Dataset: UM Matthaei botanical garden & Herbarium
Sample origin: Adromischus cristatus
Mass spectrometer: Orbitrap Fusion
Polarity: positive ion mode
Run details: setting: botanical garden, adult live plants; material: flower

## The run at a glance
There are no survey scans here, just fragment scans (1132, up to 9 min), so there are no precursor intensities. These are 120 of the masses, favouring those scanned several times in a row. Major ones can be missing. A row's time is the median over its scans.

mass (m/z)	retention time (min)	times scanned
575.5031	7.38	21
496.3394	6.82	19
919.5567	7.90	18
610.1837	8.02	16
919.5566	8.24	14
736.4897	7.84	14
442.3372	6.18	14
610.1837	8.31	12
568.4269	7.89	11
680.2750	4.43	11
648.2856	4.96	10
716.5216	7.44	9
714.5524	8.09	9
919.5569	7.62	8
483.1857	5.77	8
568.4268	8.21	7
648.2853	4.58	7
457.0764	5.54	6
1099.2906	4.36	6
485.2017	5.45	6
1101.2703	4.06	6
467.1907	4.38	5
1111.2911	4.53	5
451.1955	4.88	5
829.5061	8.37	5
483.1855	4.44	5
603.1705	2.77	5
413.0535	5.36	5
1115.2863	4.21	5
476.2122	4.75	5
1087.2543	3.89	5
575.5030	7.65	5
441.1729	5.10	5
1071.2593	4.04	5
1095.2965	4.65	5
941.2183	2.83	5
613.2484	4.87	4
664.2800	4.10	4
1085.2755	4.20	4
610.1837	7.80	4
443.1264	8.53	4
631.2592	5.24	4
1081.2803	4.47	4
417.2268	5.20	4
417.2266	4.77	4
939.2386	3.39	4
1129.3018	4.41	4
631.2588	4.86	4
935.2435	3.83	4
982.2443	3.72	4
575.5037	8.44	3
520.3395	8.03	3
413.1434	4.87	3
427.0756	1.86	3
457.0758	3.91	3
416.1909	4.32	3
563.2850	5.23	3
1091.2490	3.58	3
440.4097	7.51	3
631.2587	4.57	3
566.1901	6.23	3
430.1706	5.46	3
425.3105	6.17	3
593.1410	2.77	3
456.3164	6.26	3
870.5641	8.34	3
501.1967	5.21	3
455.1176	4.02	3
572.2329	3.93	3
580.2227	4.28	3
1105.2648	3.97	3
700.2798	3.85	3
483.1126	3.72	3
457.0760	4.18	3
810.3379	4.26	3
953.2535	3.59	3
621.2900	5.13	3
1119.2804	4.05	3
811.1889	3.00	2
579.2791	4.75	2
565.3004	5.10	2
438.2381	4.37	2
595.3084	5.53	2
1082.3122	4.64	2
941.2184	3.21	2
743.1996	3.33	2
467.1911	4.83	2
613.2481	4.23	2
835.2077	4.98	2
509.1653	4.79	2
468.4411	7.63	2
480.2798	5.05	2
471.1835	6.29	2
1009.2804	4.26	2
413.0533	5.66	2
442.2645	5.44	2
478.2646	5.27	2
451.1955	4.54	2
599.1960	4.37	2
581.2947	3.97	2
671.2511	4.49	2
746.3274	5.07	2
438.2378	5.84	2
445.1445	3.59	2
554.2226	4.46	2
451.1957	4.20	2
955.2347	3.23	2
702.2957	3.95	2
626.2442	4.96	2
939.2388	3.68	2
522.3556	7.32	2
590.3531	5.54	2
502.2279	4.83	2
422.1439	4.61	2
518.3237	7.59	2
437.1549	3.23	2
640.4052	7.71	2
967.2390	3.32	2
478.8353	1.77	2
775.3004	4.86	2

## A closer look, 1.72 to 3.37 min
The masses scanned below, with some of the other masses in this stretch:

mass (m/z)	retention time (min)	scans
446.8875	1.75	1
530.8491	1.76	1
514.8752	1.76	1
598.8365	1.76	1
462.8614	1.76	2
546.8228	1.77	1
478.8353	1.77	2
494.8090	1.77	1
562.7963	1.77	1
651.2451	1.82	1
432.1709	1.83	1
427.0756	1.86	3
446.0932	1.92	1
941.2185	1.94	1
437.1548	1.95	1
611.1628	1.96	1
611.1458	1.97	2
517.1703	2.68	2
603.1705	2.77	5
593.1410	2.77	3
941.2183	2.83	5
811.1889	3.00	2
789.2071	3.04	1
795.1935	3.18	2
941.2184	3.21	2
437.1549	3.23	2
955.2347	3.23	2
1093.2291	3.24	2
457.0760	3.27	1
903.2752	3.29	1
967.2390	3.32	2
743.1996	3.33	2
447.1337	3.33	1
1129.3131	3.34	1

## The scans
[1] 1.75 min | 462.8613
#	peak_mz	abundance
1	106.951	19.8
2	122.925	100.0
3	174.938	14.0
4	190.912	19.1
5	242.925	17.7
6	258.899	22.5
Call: Reads as inorganic or metal-containing ion.

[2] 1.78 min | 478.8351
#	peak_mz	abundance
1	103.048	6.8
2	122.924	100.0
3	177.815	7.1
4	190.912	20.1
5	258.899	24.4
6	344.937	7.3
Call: Reads as inorganic or metal-containing ion.

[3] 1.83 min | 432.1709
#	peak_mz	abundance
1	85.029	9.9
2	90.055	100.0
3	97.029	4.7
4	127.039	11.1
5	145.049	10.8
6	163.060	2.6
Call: Formula only (level 4): ion C15H30NO13+; adduct uncertain.
Peak formulas, by exact mass:
145.049 = C6H9O4+
127.039 = C6H7O3+
97.029 = C5H5O2+
85.029 = C4H5O2+

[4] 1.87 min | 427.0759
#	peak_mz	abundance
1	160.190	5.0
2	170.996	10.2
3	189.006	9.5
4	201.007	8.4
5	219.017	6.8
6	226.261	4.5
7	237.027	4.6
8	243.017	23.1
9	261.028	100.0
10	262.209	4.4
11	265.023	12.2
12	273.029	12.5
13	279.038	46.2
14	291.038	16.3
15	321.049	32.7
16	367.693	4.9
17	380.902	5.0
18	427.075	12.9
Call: Losses from the precursor: C6H10O5 to 265.023. Formula candidates: C12H19N4O11S+, score 0.12. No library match.

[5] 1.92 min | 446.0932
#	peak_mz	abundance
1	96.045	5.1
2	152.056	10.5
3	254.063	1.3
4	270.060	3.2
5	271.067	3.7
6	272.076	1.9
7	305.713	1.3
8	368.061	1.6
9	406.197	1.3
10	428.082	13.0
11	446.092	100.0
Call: Level 4: C19H14ClF2N7O2 | [M+H]+.
Peak formulas, by exact mass:
446.092 = C19H15ClF2N7O2+ precursor
428.082 = C19H13ClF2N7O+ (loss of H2O)
270.060 = C12H11ClF2N3+
152.056 = C5H6N5O+

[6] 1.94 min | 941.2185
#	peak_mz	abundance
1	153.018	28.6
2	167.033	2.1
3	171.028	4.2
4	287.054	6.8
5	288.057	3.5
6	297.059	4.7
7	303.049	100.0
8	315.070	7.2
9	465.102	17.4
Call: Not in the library, but it fragments like Quercetin 3-O-beta-D-glucose-7-O-beta-D-gentiobioside (O=c1c(OC2OC(CO)C(O)C(O)C2O)c(-c2ccc(O)c(O)c2)oc2cc(OC3OC(COC4OC(CO)C(O)C(O)C4O)C(O)C(O)C3O)cc(O)c12) offset by +152.0110 = +C7H4O4. That gives C40H44O26 ([M+H]+). The formula is firmer than the structure.
Peak formulas, by exact mass:
465.102 = C21H21O12+
315.070 = C13H15O9+
303.049 = C15H11O7+
153.018 = C7H5O4+

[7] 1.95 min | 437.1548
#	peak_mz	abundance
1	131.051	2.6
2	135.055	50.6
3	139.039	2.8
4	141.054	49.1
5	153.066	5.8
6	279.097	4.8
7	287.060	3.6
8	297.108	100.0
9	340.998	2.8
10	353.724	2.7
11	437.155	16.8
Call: Formula candidates: C20H25N2O9+, score 0.78. Top candidate: [M+H]+ of C20H24N2O9. Under C20H25N2O9+: peaks explained: 297.108 C13H17N2O6+, 279.097 C13H15N2O5+, 153.066 C7H9N2O2+, 141.054 C7H9O3+, 135.055 C7H7N2O+. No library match.

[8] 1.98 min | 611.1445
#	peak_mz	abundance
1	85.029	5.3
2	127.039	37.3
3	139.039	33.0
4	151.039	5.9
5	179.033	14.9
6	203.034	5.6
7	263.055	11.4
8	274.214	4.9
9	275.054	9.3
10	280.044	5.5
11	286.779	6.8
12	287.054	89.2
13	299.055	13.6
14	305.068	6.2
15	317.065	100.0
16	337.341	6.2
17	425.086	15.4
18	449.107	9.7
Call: By mass alone: 151.039 C8H7O3+, 139.039 C7H7O3+, 127.039 C6H7O3+. No formula scored well. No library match.

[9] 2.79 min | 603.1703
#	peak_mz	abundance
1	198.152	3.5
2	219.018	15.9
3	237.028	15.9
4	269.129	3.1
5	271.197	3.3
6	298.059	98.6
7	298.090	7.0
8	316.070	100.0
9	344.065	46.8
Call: Formula only (level 4): C29H21F3N8O4, [M+H]+.
Peak formulas, by exact mass:
344.065 = C17H9F3N3O2+
316.070 = C16H9F3N3O+
298.059 = C16H7F3N3+

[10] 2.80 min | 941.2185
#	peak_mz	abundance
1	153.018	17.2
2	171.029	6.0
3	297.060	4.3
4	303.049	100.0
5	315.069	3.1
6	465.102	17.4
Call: Composition C40H45O26+; not identified further. Likely class: Flavonoids.
Peak formulas, by exact mass:
465.102 = C21H21O12+
303.049 = C15H11O7+
297.060 = C13H13O8+
171.029 = C7H7O5+
153.018 = C7H5O4+

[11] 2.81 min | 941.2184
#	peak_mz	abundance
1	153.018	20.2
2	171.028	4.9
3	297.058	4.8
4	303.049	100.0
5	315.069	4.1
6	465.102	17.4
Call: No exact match. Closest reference: Quercetin 3-O-beta-D-glucose-7-O-beta-D-gentiobioside, O=c1c(OC2OC(CO)C(O)C(O)C2O)c(-c2ccc(O)c(O)c2)oc2cc(OC3OC(COC4OC(CO)C(O)C(O)C4O)C(O)C(O)C3O)cc(O)c12 ([M+H]+ 789.2084), shifted by +152.0110 (+C7H4O4). Likely C40H44O26, observed as [M+H]+. Suggests a galloyl group added. The link is tentative.
Peak formulas, by exact mass:
465.102 = C21H21O12+
303.049 = C15H11O7+
153.018 = C7H5O4+

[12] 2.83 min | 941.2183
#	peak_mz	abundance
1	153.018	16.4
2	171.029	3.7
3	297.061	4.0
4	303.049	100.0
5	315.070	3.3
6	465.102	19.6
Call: Composition C40H45O26+; not identified further. Likely class: Flavonoids.
Peak formulas, by exact mass:
465.102 = C21H21O12+
303.049 = C15H11O7+
297.061 = C13H13O8+
153.018 = C7H5O4+

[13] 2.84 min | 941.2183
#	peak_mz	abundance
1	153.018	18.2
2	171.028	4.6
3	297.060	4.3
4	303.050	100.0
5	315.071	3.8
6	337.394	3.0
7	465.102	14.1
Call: Composition C40H45O26+; not identified further. Likely class: Flavonoids.
Peak formulas, by exact mass:
465.102 = C21H21O12+
303.050 = C15H11O7+
297.060 = C13H13O8+
171.028 = C7H7O5+
153.018 = C7H5O4+

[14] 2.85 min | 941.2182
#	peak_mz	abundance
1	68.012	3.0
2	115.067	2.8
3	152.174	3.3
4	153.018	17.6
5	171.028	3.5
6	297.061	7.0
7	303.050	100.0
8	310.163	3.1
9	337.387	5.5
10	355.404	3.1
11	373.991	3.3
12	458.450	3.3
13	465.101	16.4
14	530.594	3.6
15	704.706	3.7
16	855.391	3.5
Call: Likely formula C40H44O26 ([M+H]+, ion C40H45O26+). Likely class: Flavonoids.
Peak formulas, by exact mass:
303.050 = C15H11O7+
297.061 = C13H13O8+
153.018 = C7H5O4+

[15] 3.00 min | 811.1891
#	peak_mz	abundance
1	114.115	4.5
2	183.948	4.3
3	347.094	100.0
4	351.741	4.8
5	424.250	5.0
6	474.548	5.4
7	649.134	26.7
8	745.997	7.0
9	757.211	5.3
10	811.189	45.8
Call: Best ion formula, uncertain: C33H40NaO22+.

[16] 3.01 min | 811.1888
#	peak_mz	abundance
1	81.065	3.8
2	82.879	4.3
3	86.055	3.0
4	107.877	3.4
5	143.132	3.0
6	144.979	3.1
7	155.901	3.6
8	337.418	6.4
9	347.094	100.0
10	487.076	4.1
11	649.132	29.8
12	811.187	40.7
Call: Likely formula C33H40O22 ([M+Na]+, ion C33H40NaO22+). Likely class: Flavonoids.
Peak formulas, by exact mass:
811.187 = C33H40NaO22+ precursor
487.076 = C12H23O20+
347.094 = C12H20NaO10+
Ranked candidates for C33H40O22 [M+Na]+:
22% O=c1c(OC2OC(CO)C(O)C(O)C2OC2OC(CO)C(O)C(O)C2O)c(-c2ccc(O)c(O)c2)oc2cc(OC3OC(CO)C(O)C(O)C3O)cc(O)c12
18% O=c1c(OC2OC(CO)C(OC3OC(CO)C(O)C(O)C3O)C(O)C2O)c(-c2ccc(O)c(O)c2)oc2cc(OC3OC(CO)C(O)C(O)C3O)cc(O)c12
6% O=c1c(OC2OC(COC3OC(CO)C(O)C(O)C3O)C(O)C(O)C2O)c(-c2ccc(O)c(O)c2)oc2cc(OC3OC(CO)C(O)C(O)C3O)cc(O)c12
4% O=c1c(OC2OC(CO)C(OC3OC(CO)C(O)C(O)C3O)C(O)C2O)c(-c2ccc(OC3OC(CO)C(O)C(O)C3O)c(O)c2)oc2cc(O)cc(O)c12
50% something else

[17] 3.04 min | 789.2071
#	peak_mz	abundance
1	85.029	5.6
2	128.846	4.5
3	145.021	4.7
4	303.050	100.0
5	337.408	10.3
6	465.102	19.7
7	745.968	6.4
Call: Elutes with scan 16, and the two masses fit one molecule, C33H40O22, as [M+Na]+ there and [M+H]+ here. That would make the ion C33H41O22+.
Peak formulas, by exact mass:
465.102 = C21H21O12+
303.050 = C15H11O7+
85.029 = C4H5O2+
Ranked candidates for C33H40O22 [M+H]+:
7% O=c1c(OC2OC(CO)C(O)C(O)C2OC2OC(CO)C(O)C(O)C2O)c(-c2ccc(O)c(O)c2)oc2cc(OC3OC(CO)C(O)C(O)C3O)cc(O)c12
3% O=c1c(OC2OC(CO)C(O)C(O)C2O)c(-c2ccc(O)c(O)c2)oc2cc(OC3OC(CO)C(OC4OC(CO)C(O)C(O)C4O)C(O)C3O)cc(O)c12
3% Quercetin 3-sophorotrioside, O=c1c(OC2OC(CO)C(O)C(O)C2OC2OC(CO)C(O)C(O)C2OC2OC(CO)C(O)C(O)C2O)c(-c2ccc(O)c(O)c2)oc2cc(O)cc(O)c12
87% something else

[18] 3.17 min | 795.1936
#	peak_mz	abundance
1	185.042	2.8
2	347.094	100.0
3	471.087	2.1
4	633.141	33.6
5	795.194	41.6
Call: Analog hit: Kaempferol 3-O-neohesperidoside 7-O-glucoside | CC1OC(OC2C(Oc3c(-c4ccc(O)cc4)oc4cc(OC5OC(CO)C(O)C(O)C5O)cc(O)c4c3=O)OC(CO)C(O)C2O)C(O)C(O)C1O | [M+Na]+ | delta +15.9949 | +O. That gives C33H40O21 ([M+Na]+). Most simply an extra oxygen (hydroxylated or oxidized form), position undetermined. The link is tentative.
Peak formulas, by exact mass:
795.194 = C33H40NaO21+ precursor
633.141 = C27H30NaO16+
347.094 = C12H20NaO10+
185.042 = C6H10NaO5+

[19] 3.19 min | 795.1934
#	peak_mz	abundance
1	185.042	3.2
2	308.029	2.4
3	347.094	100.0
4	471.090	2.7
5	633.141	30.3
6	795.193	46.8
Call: Composition C33H40NaO21+; not identified further.
Peak formulas, by exact mass:
795.193 = C33H40NaO21+ precursor
633.141 = C27H30NaO16+
347.094 = C12H20NaO10+

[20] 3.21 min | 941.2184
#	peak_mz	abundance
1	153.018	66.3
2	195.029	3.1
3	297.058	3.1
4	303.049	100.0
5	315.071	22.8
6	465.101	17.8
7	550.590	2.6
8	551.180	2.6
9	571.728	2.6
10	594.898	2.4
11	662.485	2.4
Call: Composition C40H45O26+; not identified further. Likely class: Flavonoids.
Peak formulas, by exact mass:
315.071 = C13H15O9+
303.049 = C15H11O7+
153.018 = C7H5O4+

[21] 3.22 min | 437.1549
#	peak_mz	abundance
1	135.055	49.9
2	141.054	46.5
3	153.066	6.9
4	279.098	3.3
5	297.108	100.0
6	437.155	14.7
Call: Formula candidates: C20H25N2O9+, score 0.84. Top candidate: [M+H]+ of C20H24N2O9. Under C20H25N2O9+: assigned ions: 297.108 C13H17N2O6+, 153.066 C7H9N2O2+, 141.054 C7H9O3+, 135.055 C7H7N2O+. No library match.

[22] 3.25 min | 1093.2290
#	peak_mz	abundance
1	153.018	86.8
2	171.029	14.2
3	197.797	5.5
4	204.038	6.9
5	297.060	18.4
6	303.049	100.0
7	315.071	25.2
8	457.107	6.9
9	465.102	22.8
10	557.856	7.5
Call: By mass alone: 171.029 C7H7O5+, 153.018 C7H5O4+. No formula scored well. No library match.

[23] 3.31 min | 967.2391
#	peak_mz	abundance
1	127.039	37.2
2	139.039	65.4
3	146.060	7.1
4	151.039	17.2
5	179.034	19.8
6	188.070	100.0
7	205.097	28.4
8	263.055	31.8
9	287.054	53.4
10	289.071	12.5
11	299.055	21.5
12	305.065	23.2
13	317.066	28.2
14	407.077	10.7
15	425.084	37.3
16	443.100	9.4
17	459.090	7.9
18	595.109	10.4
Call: By mass alone: 139.039 C7H7O3+, 127.039 C6H7O3+. No formula scored well. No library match.

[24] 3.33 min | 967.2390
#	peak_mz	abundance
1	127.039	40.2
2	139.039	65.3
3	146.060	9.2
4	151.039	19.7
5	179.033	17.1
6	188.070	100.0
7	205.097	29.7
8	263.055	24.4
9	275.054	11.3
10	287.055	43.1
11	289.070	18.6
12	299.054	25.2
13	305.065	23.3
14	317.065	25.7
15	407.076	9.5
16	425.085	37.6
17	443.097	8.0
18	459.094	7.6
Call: By mass alone: 146.060 C9H8NO+, 139.039 C7H7O3+, 127.039 C6H7O3+. No formula scored well. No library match.

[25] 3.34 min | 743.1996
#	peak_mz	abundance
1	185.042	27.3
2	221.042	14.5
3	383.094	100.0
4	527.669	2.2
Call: Best ion formula, uncertain: C30H40NaO20+.
Peak formulas, by exact mass:
383.094 = C15H20NaO10+
221.042 = C9H10NaO5+
185.042 = C6H10NaO5+

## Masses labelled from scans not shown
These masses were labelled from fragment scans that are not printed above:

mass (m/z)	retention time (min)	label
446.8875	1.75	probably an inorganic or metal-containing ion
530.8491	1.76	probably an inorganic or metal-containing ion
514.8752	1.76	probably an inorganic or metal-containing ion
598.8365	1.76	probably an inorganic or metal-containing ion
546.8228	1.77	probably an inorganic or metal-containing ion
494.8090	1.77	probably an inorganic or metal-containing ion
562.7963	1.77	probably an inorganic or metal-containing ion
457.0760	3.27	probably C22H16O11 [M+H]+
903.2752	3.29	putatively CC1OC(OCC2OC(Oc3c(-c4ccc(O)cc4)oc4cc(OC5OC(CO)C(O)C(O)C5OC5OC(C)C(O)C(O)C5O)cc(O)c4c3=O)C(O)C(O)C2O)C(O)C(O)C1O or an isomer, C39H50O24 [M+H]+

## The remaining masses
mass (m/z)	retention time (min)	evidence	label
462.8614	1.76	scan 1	probably an inorganic or metal-containing ion
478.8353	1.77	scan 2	probably an inorganic or metal-containing ion
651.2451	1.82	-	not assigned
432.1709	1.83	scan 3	C15H30NO13+
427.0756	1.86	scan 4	not assigned
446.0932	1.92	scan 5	probably C19H14ClF2N7O2 [M+H]+
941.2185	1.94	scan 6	probably C40H44O26 [M+H]+
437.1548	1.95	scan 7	not assigned
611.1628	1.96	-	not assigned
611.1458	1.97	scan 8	not assigned
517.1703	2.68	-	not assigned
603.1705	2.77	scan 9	probably C29H21F3N8O4 [M+H]+
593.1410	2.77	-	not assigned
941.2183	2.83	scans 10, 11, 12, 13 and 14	probably C40H44O26 [M+H]+
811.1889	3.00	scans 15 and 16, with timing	probably [M+Na]+ of the molecule that gives 789.2071 (C33H40O22)
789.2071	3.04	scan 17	probably C33H40O22 [M+H]+
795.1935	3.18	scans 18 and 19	probably C33H40O21 [M+Na]+
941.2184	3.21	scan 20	C40H45O26+
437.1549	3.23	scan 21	not assigned
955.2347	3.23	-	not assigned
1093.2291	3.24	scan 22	not assigned
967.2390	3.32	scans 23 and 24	not assigned
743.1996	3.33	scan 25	tentatively C30H40NaO20+
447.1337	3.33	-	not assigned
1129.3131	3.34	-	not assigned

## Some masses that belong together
- At 3.04 min, 2 masses probably come from one molecule, C33H40O22: 789.2071 [M+H]+ and 811.1889 [M+Na]+.